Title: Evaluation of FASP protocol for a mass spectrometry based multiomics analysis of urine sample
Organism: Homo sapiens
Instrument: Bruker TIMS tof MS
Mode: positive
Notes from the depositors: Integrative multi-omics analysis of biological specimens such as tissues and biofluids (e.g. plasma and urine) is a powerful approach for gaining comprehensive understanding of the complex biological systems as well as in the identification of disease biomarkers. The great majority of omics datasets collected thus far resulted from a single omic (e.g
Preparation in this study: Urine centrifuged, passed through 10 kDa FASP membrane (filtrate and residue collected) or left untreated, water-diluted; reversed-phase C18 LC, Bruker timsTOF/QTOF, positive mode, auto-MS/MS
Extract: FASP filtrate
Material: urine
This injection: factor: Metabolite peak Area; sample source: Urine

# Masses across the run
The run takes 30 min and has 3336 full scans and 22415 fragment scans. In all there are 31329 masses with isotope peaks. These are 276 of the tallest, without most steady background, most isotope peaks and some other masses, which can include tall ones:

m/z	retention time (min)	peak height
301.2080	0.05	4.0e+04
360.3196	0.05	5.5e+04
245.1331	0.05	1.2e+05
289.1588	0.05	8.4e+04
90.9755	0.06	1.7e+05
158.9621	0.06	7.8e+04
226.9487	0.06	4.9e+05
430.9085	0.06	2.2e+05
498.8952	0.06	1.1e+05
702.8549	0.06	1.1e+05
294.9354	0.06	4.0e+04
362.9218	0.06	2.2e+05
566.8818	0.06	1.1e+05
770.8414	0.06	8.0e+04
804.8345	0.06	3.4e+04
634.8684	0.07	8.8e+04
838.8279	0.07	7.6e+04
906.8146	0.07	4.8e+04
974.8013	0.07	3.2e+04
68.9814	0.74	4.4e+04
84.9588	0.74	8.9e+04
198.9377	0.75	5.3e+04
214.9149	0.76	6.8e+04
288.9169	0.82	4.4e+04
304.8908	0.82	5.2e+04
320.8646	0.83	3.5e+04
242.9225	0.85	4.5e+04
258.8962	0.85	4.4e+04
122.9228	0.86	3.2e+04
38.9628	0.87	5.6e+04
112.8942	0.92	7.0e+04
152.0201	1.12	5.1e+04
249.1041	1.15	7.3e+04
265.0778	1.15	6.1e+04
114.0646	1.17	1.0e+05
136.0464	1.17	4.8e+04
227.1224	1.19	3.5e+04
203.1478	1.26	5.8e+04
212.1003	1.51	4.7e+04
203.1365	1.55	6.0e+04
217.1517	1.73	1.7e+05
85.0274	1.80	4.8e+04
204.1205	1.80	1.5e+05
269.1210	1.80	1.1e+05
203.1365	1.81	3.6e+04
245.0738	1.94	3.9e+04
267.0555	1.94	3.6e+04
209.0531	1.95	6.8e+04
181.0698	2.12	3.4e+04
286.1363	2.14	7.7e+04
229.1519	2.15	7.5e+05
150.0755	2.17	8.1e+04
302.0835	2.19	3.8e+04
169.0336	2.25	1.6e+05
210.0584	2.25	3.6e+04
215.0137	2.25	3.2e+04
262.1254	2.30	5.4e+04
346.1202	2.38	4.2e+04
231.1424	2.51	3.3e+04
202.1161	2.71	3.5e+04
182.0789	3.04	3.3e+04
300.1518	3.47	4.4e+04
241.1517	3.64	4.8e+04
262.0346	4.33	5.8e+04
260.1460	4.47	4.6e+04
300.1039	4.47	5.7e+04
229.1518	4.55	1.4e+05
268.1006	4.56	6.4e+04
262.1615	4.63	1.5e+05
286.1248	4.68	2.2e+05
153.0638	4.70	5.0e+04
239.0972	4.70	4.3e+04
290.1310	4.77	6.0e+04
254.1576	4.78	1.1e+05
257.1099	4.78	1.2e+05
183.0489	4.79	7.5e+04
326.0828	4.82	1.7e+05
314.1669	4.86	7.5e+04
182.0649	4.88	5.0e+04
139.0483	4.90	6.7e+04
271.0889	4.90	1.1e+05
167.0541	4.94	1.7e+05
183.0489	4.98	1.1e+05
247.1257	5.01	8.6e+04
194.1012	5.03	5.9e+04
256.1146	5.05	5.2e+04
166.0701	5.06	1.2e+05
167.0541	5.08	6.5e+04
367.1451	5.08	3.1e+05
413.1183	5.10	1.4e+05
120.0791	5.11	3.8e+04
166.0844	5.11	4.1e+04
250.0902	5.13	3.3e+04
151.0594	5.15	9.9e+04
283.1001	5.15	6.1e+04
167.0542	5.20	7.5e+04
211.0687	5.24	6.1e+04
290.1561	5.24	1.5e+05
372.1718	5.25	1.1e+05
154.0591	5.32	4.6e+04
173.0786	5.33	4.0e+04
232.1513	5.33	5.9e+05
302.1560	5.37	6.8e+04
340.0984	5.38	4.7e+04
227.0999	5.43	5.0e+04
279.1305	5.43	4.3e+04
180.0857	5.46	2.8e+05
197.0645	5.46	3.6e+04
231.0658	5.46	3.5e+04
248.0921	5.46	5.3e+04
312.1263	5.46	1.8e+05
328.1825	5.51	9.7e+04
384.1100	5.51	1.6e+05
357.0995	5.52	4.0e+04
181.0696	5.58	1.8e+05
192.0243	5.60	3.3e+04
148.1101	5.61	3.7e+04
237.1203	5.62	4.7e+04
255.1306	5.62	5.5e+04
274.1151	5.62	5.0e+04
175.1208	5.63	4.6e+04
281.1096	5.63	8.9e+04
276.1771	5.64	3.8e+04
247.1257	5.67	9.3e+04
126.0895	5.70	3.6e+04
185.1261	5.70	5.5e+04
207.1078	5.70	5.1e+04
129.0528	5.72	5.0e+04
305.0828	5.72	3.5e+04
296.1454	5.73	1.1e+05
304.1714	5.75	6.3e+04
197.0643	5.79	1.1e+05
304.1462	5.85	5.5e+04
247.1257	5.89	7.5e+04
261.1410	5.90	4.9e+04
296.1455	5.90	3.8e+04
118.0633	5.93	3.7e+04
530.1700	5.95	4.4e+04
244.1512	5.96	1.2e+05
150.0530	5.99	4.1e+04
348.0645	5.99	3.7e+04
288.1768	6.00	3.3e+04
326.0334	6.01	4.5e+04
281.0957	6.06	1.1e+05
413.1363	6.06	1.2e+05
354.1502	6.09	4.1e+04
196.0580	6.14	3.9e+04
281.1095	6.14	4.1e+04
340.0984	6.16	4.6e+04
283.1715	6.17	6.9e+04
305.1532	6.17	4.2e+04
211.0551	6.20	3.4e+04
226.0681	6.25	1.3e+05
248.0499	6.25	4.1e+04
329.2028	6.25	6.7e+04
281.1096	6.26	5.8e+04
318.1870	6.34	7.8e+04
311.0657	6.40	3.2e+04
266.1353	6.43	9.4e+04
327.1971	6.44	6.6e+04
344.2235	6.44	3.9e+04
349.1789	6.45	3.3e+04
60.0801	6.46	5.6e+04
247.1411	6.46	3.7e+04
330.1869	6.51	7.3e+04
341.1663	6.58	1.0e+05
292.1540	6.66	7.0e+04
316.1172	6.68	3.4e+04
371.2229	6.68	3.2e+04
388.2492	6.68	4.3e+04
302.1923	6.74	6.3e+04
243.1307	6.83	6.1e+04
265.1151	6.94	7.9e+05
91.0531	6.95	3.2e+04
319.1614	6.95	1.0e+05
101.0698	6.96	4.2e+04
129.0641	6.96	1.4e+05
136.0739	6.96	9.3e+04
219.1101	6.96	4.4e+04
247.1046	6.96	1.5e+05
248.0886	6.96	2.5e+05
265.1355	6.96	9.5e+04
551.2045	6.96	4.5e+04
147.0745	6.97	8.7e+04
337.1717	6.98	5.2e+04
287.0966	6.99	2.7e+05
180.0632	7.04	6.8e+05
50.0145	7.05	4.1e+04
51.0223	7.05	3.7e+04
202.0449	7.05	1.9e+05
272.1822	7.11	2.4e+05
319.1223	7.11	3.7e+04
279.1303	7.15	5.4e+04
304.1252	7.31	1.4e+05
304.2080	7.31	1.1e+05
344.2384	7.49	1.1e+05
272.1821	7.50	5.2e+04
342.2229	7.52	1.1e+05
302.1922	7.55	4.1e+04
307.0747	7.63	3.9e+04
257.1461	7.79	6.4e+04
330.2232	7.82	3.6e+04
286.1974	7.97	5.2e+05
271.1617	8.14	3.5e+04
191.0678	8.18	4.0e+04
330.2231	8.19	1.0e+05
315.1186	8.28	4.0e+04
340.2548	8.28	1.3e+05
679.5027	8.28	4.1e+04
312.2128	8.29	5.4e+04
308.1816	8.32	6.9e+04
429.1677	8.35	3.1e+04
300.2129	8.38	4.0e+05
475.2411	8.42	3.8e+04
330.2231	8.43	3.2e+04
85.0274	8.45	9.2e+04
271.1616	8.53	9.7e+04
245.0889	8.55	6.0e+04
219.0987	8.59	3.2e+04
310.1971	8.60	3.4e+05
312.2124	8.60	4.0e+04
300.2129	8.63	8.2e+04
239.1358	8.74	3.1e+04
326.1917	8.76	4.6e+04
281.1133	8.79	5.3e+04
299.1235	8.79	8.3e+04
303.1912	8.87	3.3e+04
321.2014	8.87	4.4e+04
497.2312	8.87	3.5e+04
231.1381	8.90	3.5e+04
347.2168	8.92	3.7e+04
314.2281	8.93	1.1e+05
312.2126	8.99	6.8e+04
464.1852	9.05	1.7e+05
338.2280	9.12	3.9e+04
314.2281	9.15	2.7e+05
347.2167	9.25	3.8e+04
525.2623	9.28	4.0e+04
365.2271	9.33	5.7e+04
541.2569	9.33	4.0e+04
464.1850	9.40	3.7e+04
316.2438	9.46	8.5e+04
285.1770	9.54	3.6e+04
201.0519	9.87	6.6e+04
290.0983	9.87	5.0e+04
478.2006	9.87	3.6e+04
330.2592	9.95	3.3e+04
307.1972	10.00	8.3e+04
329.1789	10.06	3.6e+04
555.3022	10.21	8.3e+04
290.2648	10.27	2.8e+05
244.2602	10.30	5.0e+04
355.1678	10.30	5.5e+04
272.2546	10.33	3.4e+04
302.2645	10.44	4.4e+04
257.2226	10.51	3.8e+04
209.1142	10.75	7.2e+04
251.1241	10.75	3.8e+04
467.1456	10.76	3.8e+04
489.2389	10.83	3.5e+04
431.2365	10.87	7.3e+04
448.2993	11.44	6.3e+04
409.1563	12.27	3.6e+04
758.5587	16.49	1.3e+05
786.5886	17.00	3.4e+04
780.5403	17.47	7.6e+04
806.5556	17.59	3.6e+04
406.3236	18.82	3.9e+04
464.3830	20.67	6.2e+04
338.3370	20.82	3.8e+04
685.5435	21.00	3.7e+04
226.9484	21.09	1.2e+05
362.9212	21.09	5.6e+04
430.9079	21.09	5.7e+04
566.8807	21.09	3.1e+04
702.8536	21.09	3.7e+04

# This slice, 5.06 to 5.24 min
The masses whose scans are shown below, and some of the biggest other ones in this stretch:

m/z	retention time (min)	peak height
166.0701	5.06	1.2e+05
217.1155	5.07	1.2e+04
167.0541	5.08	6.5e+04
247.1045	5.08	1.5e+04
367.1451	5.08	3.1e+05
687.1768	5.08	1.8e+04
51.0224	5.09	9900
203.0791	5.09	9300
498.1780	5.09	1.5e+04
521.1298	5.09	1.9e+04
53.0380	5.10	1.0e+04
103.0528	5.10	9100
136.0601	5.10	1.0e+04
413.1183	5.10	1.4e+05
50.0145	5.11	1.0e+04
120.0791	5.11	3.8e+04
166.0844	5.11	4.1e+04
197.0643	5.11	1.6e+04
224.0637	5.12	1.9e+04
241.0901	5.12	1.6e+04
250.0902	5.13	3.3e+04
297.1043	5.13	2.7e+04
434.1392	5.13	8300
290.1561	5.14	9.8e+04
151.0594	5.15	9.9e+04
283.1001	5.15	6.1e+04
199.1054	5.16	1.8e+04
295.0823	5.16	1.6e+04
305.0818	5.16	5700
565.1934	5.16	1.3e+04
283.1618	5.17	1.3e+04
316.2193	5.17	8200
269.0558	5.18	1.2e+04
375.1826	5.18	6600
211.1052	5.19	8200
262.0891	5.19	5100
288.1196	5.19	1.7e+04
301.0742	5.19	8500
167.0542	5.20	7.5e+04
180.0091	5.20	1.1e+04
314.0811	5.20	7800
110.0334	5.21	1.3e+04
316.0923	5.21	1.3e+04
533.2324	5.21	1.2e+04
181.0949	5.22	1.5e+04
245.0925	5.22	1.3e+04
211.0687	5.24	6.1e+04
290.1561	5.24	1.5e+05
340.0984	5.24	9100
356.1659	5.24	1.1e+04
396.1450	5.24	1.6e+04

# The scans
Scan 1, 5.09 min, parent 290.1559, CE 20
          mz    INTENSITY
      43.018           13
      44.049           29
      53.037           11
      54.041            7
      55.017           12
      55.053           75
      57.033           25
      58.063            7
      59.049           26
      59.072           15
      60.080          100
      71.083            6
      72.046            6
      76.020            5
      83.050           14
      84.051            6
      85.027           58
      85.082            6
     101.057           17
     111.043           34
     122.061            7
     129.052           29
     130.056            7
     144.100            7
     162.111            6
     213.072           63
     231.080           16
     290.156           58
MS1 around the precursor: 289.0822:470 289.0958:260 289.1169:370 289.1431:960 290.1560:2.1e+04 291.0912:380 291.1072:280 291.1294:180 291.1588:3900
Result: Ion formula probably C13H24NO6+. This scan alone may not settle the call.
Peak assignments: 43.018: C2H3O+ | 44.049: C2H6N+ | 53.037: C4H5+ | 55.017: C3H3O+ | 55.053: C4H7+ | 57.033: C3H5O+ | 58.063: C3H8N+ | 59.049: C3H7O+ | 60.080: C3H10N+ | 83.050: C5H7O+ | 85.027: C4H5O2+ | 111.043: C6H7O2+ loss of C7H17NO4 | 122.061: C7H8NO+ | 144.100: C7H14NO2+ loss of C6H10O4 | 162.111: C7H16NO3+ loss of C6H8O3 | 213.072: C10H13O5+ | 290.156: precursor

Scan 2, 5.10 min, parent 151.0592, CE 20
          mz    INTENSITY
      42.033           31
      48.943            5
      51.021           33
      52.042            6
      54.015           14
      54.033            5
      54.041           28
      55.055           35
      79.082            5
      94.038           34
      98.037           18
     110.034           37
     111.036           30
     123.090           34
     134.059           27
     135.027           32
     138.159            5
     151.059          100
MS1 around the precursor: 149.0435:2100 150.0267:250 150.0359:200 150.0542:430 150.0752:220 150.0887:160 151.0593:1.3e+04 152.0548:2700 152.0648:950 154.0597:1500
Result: Composition C6H7N4O+; not identified further. This scan alone may not settle the call.
Peak assignments: 42.033: C2H4N+ loss of C4H3N3O | 51.021: C4H3+ loss of C2H4N4O | 54.033: C3H4N+ loss of C3H3N3O | 55.055: C4H7+ loss of C2N4O | 94.038: C4H4N3+ loss of C2H3NO | 110.034: C4H4N3O+ loss of C2H3N | 151.059: precursor

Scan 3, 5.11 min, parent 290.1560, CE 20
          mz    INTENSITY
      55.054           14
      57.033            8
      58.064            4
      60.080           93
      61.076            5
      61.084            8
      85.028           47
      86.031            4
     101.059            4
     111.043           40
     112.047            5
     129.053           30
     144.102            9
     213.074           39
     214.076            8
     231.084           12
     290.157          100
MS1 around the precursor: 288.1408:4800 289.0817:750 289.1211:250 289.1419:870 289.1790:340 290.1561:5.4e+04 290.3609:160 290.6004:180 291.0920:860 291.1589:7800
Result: A weak lead: CAR 6:1;O2, C13H23NO6, [M+H]+.
Peak assignments: 55.054: C4H7+ | 57.033: C3H5O+ | 58.064: C3H8N+ | 60.080: C3H10N+ | 85.028: C4H5O2+ | 101.059: C5H9O2+ loss of C8H15NO4 | 111.043: C6H7O2+ loss of C7H17NO4 | 129.053: C6H9O3+ loss of C7H15NO3 | 144.102: C7H14NO2+ loss of C6H10O4 | 213.074: C10H13O5+ | 231.084: C10H15O6+ loss of C3H9N | 290.157: precursor

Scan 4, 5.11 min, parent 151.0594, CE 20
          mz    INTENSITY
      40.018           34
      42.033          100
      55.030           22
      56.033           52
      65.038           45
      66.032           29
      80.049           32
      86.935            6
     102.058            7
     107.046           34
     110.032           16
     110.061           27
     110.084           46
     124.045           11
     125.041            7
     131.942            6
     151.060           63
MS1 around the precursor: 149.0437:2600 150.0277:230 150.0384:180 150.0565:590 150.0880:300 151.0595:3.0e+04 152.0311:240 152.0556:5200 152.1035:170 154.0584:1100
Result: Ion C6H7N4O+, likely [M+H]+ of C6H6N4O; structure open. This scan alone may not settle the call.
Candidates for C6H6N4O [M+H]+, with the chance of each: 1-Methylhypoxanthine, Cn1cnc2nc[nH]c2c1=O, p=0.45 | 6-methoxy-9H-purine, COc1ncnc2[nH]cnc12, p=0.04 | 5-(1,3-diazet-2-yl)-3-methylimidazol-4-ol, Cn1cnc(C2=NC=N2)c1O, p=0.03 | not listed, p=0.48
Peak assignments: 40.018: C2H2N+ loss of C4H5N3O | 42.033: C2H4N+ loss of C4H3N3O | 55.030: C2H3N2+ loss of C4H4N2O | 66.032: C4H4N+ loss of C2H3N3O | 80.049: C5H6N+ loss of CHN3O | 110.032: C4H4N3O+ loss of C2H3N | 151.060: precursor

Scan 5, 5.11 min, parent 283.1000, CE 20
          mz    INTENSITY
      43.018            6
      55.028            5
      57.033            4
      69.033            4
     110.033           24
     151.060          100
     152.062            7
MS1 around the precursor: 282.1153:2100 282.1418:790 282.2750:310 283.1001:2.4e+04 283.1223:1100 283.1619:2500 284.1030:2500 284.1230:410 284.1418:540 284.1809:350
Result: Tentatively 1-Methylinosine, Cn1cnc2c(ncn2C2OC(CO)C(O)C2O)c1=O (C11H14N4O5, [M+H]+). Class: Purine nucleosides.
Candidates for C11H14N4O5 [M+H]+, with the chance of each: 1-Methylinosine, Cn1cnc2c(ncn2C2OC(CO)C(O)C2O)c1=O, p=0.51 | 6-O-methylinosine, COc1ncnc2c1ncn2C1OC(CO)C(O)C1O, p=0.10 | not listed, p=0.39
Peak assignments: 43.018: C2H3O+ | 55.028: C2H3N2+ | 57.033: C3H5O+ | 69.033: C4H5O+ | 110.033: C4H4N3O+ loss of C7H11NO4

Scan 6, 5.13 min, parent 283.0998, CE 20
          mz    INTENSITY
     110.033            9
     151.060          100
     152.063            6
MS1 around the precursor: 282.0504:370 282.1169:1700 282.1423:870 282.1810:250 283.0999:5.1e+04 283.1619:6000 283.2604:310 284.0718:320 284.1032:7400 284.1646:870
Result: Ion C11H15N4O5+, likely [M+H]+ of C11H14N4O5; structure open. Class: Purine nucleosides.
Candidates for C11H14N4O5 [M+H]+, with the chance of each: 1-Methylinosine, Cn1cnc2c(ncn2C2OC(CO)C(O)C2O)c1=O, p=0.14 | 6-O-methylinosine, COc1ncnc2c1ncn2C1OC(CO)C(O)C1O, p=0.09 | not listed, p=0.77
Peak assignments: 110.033: C4H4N3O+ loss of C7H11NO4

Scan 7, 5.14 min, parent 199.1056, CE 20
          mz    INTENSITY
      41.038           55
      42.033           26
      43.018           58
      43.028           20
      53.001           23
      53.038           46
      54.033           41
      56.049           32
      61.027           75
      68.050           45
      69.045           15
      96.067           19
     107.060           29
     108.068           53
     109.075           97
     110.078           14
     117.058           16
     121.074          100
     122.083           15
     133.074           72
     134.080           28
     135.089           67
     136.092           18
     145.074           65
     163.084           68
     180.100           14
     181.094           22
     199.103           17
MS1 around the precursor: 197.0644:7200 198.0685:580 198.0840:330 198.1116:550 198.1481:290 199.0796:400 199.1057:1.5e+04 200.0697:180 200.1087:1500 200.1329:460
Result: Ion formula probably C9H15N2O3+. Class: Diazines.
Peak assignments: 41.038: C3H5+ loss of C6H10N2O3 | 42.033: C2H4N+ loss of C7H11NO3 | 43.018: C2H3O+ loss of C7H12N2O2 | 53.001: C3HO+ loss of C6H14N2O2 | 53.038: C4H5+ loss of C5H10N2O3 | 54.033: C3H4N+ loss of C6H11NO3 | 56.049: C3H6N+ loss of C6H9NO3 | 61.027: C2H5O2+ loss of C7H10N2O | 68.050: C4H6N+ loss of C5H9NO3 | 69.045: C3H5N2+ loss of C6H10O3 | 107.060: C6H7N2+ loss of C3H8O3 | 109.075: C6H9N2+ loss of C3H6O3 | 121.074: C7H9N2+ loss of C2H6O3 | 133.074: C8H9N2+ | 135.089: C8H11N2+ loss of CH2O2 + H2O | 145.074: C9H9N2+ loss of 3 H2O | 163.084: C9H11N2O+ loss of 2 H2O | 181.094: C9H13N2O2+ loss of H2O

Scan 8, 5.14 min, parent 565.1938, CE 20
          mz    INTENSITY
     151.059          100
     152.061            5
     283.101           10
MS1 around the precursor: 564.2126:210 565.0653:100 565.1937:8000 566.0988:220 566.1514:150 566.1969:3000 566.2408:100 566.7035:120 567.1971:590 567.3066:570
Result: Elutes with scan 5, and together they fit one molecule, C11H14N4O5, as [M+H]+ there and [2M+H]+ here. That would make the ion C22H29N8O10+.

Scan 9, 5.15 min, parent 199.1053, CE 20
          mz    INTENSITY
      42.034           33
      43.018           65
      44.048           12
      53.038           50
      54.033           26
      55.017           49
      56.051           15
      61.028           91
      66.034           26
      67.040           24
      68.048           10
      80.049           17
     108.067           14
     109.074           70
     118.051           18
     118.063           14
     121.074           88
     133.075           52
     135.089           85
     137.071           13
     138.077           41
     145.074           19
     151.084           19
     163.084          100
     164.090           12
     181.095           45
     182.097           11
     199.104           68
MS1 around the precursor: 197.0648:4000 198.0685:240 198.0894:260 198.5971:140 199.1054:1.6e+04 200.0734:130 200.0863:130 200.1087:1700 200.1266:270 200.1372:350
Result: Ion C9H15N2O3+, likely [M+H]+ of C9H14N2O3; structure open. Class: Diazines.
Candidates for C9H14N2O3 [M+H]+, with the chance of each: 2-Methyl-3-(2',3',4'-trihydroxybutyl)pyrazine, Cc1nccnc1CC(O)C(O)CO, p=0.39 | 4-(6-methylpyrazin-2-yl)butane-1,2,3-triol, Cc1cncc(CC(O)C(O)CO)n1, p=0.14 | not listed, p=0.47
Peak assignments: 42.034: C2H4N+ loss of C7H11NO3 | 43.018: C2H3O+ loss of C7H12N2O2 | 44.048: C2H6N+ loss of C7H9NO3 | 53.038: C4H5+ loss of C5H10N2O3 | 54.033: C3H4N+ loss of C6H11NO3 | 55.017: C3H3O+ loss of C6H12N2O2 | 56.051: C3H6N+ loss of C6H9NO3 | 61.028: C2H5O2+ loss of C7H10N2O | 66.034: C4H4N+ loss of C5H11NO3 | 68.048: C4H6N+ loss of C5H9NO3 | 80.049: C5H6N+ loss of C4H9NO3 | 109.074: C6H9N2+ loss of C3H6O3 | 121.074: C7H9N2+ loss of C2H6O3 | 133.075: C8H9N2+ | 137.071: C7H9N2O+ loss of C2H6O2 | 145.074: C9H9N2+ loss of 3 H2O | 163.084: C9H11N2O+ loss of 2 H2O | 181.095: C9H13N2O2+ loss of H2O

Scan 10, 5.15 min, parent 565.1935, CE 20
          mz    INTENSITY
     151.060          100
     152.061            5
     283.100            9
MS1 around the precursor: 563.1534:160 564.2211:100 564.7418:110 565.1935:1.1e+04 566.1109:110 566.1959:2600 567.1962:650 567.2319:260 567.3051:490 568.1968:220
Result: Elutes with scan 5, and together they fit one molecule, C11H14N4O5, as [M+H]+ there and [2M+H]+ here. So this ion is probably C22H29N8O10+.

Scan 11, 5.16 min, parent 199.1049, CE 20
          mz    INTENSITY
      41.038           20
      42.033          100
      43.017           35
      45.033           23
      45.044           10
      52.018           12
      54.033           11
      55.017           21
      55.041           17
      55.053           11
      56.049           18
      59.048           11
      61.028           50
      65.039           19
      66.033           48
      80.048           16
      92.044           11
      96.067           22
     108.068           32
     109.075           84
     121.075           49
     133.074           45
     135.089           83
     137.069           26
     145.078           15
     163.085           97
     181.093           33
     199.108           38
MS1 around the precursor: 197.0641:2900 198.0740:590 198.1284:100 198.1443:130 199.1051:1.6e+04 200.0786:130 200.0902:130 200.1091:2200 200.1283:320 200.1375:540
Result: Ion C9H15N2O3+, likely [M+H]+ of C9H14N2O3; structure open.
Candidates for C9H14N2O3 [M+H]+, with the chance of each: 2-Methyl-3-(2',3',4'-trihydroxybutyl)pyrazine, Cc1nccnc1CC(O)C(O)CO, p=0.28 | 4-(6-methylpyrazin-2-yl)butane-1,2,3-triol, Cc1cncc(CC(O)C(O)CO)n1, p=0.14 | not listed, p=0.58
Peak assignments: 41.038: C3H5+ loss of C6H10N2O3 | 42.033: C2H4N+ loss of C7H11NO3 | 43.017: C2H3O+ loss of C7H12N2O2 | 45.033: C2H5O+ loss of C7H10N2O2 | 52.018: C3H2N+ loss of C6H13NO3 | 54.033: C3H4N+ loss of C6H11NO3 | 55.017: C3H3O+ loss of C6H12N2O2 | 55.053: C4H7+ loss of C5H8N2O3 | 56.049: C3H6N+ loss of C6H9NO3 | 59.048: C3H7O+ loss of C6H8N2O2 | 61.028: C2H5O2+ loss of C7H10N2O | 65.039: C5H5+ loss of C4H10N2O3 | 66.033: C4H4N+ loss of C5H11NO3 | 80.048: C5H6N+ loss of C4H9NO3 | 109.075: C6H9N2+ loss of C3H6O3 | 121.075: C7H9N2+ loss of C2H6O3 | 133.074: C8H9N2+ | 135.089: C8H11N2+ loss of CH2O2 + H2O | 137.069: C7H9N2O+ loss of C2H6O2 | 163.085: C9H11N2O+ loss of 2 H2O | 199.108: precursor

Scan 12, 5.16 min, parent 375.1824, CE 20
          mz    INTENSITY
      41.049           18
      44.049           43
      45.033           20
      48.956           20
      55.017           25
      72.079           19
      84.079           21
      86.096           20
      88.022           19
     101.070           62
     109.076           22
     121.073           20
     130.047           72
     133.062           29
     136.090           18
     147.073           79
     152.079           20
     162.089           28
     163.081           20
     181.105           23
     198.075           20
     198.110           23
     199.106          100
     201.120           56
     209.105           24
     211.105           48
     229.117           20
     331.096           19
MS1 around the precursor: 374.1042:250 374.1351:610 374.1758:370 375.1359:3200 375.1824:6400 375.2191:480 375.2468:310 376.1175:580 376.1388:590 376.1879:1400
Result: Low-mass fragments fit 101.070 C4H9N2O+, 86.096 C5H12N+, 84.079 C5H10N+, 72.079 C4H10N+, 55.017 C3H3O+, 45.033 C2H5O+, 44.049 C2H6N+. Often a marker: 86.096 (leucine or isoleucine immonium), 84.079 (lysine or pipecolate immonium); isomers are possible.

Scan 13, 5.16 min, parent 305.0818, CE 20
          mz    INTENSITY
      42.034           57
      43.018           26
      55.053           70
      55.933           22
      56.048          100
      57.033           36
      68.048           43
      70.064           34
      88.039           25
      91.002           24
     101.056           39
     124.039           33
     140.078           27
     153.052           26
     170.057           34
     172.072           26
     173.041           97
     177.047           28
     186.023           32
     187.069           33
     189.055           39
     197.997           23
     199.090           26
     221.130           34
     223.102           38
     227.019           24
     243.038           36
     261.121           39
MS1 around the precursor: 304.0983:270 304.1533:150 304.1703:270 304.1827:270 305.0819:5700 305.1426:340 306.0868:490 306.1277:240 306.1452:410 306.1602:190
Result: Appears at about the same time as scan 5, and the two masses fit one molecule, C11H14N4O5, as [M+H]+ there and [M+Na]+ here. That would make the ion C11H14N4NaO5+.
Peak assignments: 42.034: C2H4N+ | 43.018: C2H3O+ | 55.053: C4H7+ | 56.048: C3H6N+ | 57.033: C3H5O+ | 70.064: C4H8N+ | 88.039: C3H6NO2+ | 124.039: C6H6NO2+ loss of C5H8N3NaO3 | 177.047: C3H10N2NaO5+ loss of C8H4N2 | 243.038: C10H8N2NaO4+ loss of CH6N2O

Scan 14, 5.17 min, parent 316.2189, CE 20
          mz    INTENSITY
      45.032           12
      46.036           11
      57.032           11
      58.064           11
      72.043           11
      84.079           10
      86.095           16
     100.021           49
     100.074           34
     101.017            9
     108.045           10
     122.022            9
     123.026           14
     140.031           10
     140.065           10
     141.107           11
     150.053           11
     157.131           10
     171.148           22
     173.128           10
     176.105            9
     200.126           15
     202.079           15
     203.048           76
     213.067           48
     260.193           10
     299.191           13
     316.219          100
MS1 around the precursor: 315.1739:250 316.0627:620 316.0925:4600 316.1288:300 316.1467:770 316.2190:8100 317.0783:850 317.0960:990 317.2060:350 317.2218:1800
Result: Neutral losses: NH3 to 299.191. Low-mass fragments fit 86.095 C5H12N+, 84.079 C5H10N+, 72.043 C3H6NO+, 58.064 C3H8N+, 57.032 C3H5O+, 45.032 C2H5O+. Often a marker: 86.095 (leucine or isoleucine immonium); isomers are possible.

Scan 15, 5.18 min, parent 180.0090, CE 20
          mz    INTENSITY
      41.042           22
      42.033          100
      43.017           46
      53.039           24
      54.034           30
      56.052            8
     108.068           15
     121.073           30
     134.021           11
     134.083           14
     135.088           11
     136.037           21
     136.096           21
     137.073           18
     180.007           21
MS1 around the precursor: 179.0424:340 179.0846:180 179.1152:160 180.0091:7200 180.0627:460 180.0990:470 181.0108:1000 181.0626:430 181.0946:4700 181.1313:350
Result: Candidate ion formulas, none certain: C8H6NO2S+ 0.65. Under C8H6NO2S+: assigned product ions: 136.037 C7H6NO2+, 134.021 C7H4NO2+, 43.017 C2H3O+.

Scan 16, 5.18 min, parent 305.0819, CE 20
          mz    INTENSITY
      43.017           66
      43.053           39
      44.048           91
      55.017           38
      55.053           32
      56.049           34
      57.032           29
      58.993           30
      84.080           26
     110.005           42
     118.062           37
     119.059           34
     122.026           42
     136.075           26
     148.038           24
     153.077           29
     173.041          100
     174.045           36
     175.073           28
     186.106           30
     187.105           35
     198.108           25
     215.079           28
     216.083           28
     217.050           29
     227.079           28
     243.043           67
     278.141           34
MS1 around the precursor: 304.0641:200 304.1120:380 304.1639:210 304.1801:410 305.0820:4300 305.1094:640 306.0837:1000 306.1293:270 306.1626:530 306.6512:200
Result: Appears at about the same time as scan 5, and together they fit one molecule, C11H14N4O5, as [M+H]+ there and [M+Na]+ here. That would make the ion C11H14N4NaO5+.
Peak assignments: 43.017: C2H3O+ | 43.053: C3H7+ | 44.048: C2H6N+ | 55.053: C4H7+ | 56.049: C3H6N+ | 57.032: C3H5O+ | 84.080: C5H10N+ | 136.075: C8H10NO+ loss of C3H4N3NaO4 | 148.038: C8H6NO2+ loss of C3H8N3NaO3 | 153.077: C6H9N4O+ loss of C5H5NaO4 | 215.079: C10H12N2NaO2+ loss of CH2N2O3

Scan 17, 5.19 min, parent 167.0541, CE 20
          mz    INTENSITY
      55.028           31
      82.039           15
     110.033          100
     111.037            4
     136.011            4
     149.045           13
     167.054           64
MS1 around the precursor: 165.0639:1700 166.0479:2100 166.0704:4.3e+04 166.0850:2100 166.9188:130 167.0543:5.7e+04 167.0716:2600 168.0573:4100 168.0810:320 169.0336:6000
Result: Ion C6H7N4O2+, likely [M+H]+ of C6H6N4O2; structure open. Class: Imidazopyrimidines.
Candidates for C6H6N4O2 [M+H]+, with the chance of each: 3-imino-5-methylpyrrolo[3,4-c]pyrazole-4,6-diol, Cn1c(O)c2c(c1O)C(=N)N=N2, p=0.09 | Cn1c(O)c2[nH]cnc2nc1=O (in silico), p=0.07 | 3-Methylxanthine, Cn1c(=O)[nH]c(=O)c2[nH]cnc21, p=0.05 | 5-hydroxy-4,7-dihydro-1H-imidazo[4,5-e][1,4]diazepin-8-one, O=C1NC=C(O)Nc2nc[nH]c21, p=0.05 | not listed, p=0.74
Peak assignments: 55.028: C2H3N2+ loss of C4H4N2O2 | 82.039: C3H4N3+ loss of C3H3NO2 | 110.033: C4H4N3O+ loss of C2H3NO | 149.045: C6H5N4O+ loss of H2O | 167.054: precursor

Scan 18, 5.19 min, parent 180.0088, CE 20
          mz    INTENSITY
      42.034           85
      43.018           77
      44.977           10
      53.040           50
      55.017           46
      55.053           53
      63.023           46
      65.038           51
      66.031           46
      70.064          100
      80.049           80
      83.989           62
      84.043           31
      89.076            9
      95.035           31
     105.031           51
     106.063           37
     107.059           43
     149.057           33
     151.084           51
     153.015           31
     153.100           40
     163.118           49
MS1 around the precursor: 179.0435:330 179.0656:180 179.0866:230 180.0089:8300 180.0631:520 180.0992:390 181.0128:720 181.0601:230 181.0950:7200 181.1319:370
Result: Low-mass fragments fit 55.017 C3H3O+, 43.018 C2H3O+, 42.034 C2H4N+.

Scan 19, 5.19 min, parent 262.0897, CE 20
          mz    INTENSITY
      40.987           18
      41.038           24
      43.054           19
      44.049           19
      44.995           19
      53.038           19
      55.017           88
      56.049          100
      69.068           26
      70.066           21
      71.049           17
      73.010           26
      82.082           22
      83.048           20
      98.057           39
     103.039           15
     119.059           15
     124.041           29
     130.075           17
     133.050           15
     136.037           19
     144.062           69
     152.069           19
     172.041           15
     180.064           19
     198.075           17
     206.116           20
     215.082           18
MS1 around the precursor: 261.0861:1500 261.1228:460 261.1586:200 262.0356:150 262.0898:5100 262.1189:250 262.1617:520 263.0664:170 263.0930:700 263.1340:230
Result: Neutral losses: CH2O2 + H2O to 198.075, C5H7NO3 to 133.050. Low-mass fragments fit 70.066 C4H8N+, 56.049 C3H6N+, 55.017 C3H3O+, 44.049 C2H6N+, 43.054 C3H7+, 41.038 C3H5+. Often a marker: 70.066 (proline immonium); isomers are possible.

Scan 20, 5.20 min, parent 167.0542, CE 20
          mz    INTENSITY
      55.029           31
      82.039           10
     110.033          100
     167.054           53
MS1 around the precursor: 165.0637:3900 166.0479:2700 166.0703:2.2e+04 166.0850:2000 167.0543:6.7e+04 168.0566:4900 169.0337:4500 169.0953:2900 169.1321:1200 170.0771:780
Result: Tentatively 1-Methylxanthine, Cn1c(=O)[nH]c2nc[nH]c2c1=O (C6H6N4O2, [M+H]+).
Candidates for C6H6N4O2 [M+H]+, with the chance of each: 1-Methylxanthine, Cn1c(=O)[nH]c2nc[nH]c2c1=O, p=0.67 | not listed, p=0.33
Peak assignments: 55.029: C2H3N2+ loss of C4H4N2O2 | 82.039: C3H4N3+ loss of C3H3NO2 | 110.033: C4H4N3O+ loss of C2H3NO | 167.054: precursor

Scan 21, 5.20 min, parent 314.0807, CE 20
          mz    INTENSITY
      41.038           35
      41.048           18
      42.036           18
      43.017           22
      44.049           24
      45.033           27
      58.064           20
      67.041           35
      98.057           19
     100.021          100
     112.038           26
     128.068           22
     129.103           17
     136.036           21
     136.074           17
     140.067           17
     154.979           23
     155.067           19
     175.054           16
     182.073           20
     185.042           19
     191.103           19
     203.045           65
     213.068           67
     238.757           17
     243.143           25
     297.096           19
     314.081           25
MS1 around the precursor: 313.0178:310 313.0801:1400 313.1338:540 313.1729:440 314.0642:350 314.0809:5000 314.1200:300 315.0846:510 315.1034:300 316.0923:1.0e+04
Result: Low-mass fragments fit 58.064 C3H8N+, 45.033 C2H5O+, 44.049 C2H6N+, 43.017 C2H3O+, 41.038 C3H5+. Candidate ion formulas, none certain: C15H17NNaO3S+ 0.10.

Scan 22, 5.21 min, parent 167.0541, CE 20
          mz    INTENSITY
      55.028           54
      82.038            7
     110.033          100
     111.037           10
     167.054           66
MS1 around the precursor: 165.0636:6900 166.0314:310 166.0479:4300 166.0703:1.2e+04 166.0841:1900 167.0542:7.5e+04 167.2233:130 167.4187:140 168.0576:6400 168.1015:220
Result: Tentatively 1-Methylxanthine, Cn1c(=O)[nH]c2nc[nH]c2c1=O (C6H6N4O2, [M+H]+).
Candidates for C6H6N4O2 [M+H]+, with the chance of each: 1-Methylxanthine, Cn1c(=O)[nH]c2nc[nH]c2c1=O, p=0.66 | not listed, p=0.34
Peak assignments: 55.028: C2H3N2+ loss of C4H4N2O2 | 82.038: C3H4N3+ loss of C3H3NO2 | 110.033: C4H4N3O+ loss of C2H3NO | 167.054: precursor

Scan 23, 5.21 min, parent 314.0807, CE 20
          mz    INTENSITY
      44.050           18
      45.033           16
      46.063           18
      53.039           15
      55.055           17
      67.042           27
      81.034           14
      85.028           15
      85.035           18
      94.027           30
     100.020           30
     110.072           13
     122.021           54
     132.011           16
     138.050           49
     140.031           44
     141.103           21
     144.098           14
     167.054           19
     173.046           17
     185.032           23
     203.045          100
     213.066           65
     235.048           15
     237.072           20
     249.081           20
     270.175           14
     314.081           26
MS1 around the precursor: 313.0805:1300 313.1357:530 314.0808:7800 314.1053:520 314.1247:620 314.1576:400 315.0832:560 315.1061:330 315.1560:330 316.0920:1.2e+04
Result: Neutral losses: C6H8O6 to 138.050. Low-mass fragments fit 141.103 C7H13N2O+, 55.055 C4H7+, 53.039 C4H5+, 46.063 C2H8N+, 45.033 C2H5O+, 44.050 C2H6N+.

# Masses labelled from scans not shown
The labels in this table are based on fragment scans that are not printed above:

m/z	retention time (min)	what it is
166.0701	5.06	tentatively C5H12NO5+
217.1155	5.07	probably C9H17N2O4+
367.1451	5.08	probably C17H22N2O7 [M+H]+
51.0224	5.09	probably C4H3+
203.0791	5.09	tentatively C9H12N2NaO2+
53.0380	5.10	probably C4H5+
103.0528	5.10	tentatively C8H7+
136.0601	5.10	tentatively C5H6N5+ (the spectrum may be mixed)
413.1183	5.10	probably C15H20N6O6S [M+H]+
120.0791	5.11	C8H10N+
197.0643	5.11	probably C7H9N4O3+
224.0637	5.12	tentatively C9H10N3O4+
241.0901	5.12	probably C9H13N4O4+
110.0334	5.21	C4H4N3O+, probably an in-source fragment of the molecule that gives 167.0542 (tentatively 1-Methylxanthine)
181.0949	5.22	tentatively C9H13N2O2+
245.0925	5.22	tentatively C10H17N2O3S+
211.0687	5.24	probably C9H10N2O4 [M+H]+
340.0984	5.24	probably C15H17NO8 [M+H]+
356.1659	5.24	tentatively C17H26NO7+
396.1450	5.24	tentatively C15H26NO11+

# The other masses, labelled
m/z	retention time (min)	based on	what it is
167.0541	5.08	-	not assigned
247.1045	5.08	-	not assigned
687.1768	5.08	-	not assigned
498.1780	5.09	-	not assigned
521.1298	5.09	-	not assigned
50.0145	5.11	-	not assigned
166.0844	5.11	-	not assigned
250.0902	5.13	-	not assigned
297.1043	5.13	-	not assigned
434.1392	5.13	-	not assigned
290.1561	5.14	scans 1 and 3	tentatively CAR 6:1;O2, C13H23NO6 [M+H]+
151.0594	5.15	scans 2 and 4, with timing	C6H7N4O+, probably an in-source fragment of the molecule that gives 283.1001 (tentatively 1-Methylinosine)
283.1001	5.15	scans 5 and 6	tentatively 1-Methylinosine, C11H14N4O5 [M+H]+
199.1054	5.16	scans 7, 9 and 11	probably C9H14N2O3 [M+H]+
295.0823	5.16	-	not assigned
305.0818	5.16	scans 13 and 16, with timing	probably [M+Na]+ of the molecule that gives 283.1001 (tentatively 1-Methylinosine)
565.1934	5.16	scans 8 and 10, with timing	probably [2M+H]+ of the molecule that gives 283.1001 (tentatively 1-Methylinosine)
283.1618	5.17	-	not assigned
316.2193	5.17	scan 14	not assigned
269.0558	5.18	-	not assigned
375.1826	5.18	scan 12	not assigned
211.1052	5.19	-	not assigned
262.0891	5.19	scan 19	not assigned
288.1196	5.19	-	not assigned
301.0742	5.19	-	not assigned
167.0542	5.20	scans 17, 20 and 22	tentatively 1-Methylxanthine, C6H6N4O2 [M+H]+
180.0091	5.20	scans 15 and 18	not assigned
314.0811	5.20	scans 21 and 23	not assigned
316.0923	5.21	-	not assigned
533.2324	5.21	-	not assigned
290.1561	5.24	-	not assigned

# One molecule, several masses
- At 5.15 min, 4 masses probably come from one molecule, tentatively 1-Methylinosine (C11H14N4O5): 283.1001 [M+H]+, 305.0818 [M+Na]+, 565.1934 [2M+H]+ and 151.0594 fragment.
- At 5.20 min, 2 masses probably come from one molecule, tentatively 1-Methylxanthine (C6H6N4O2): 167.0542 [M+H]+ and 110.0334 fragment.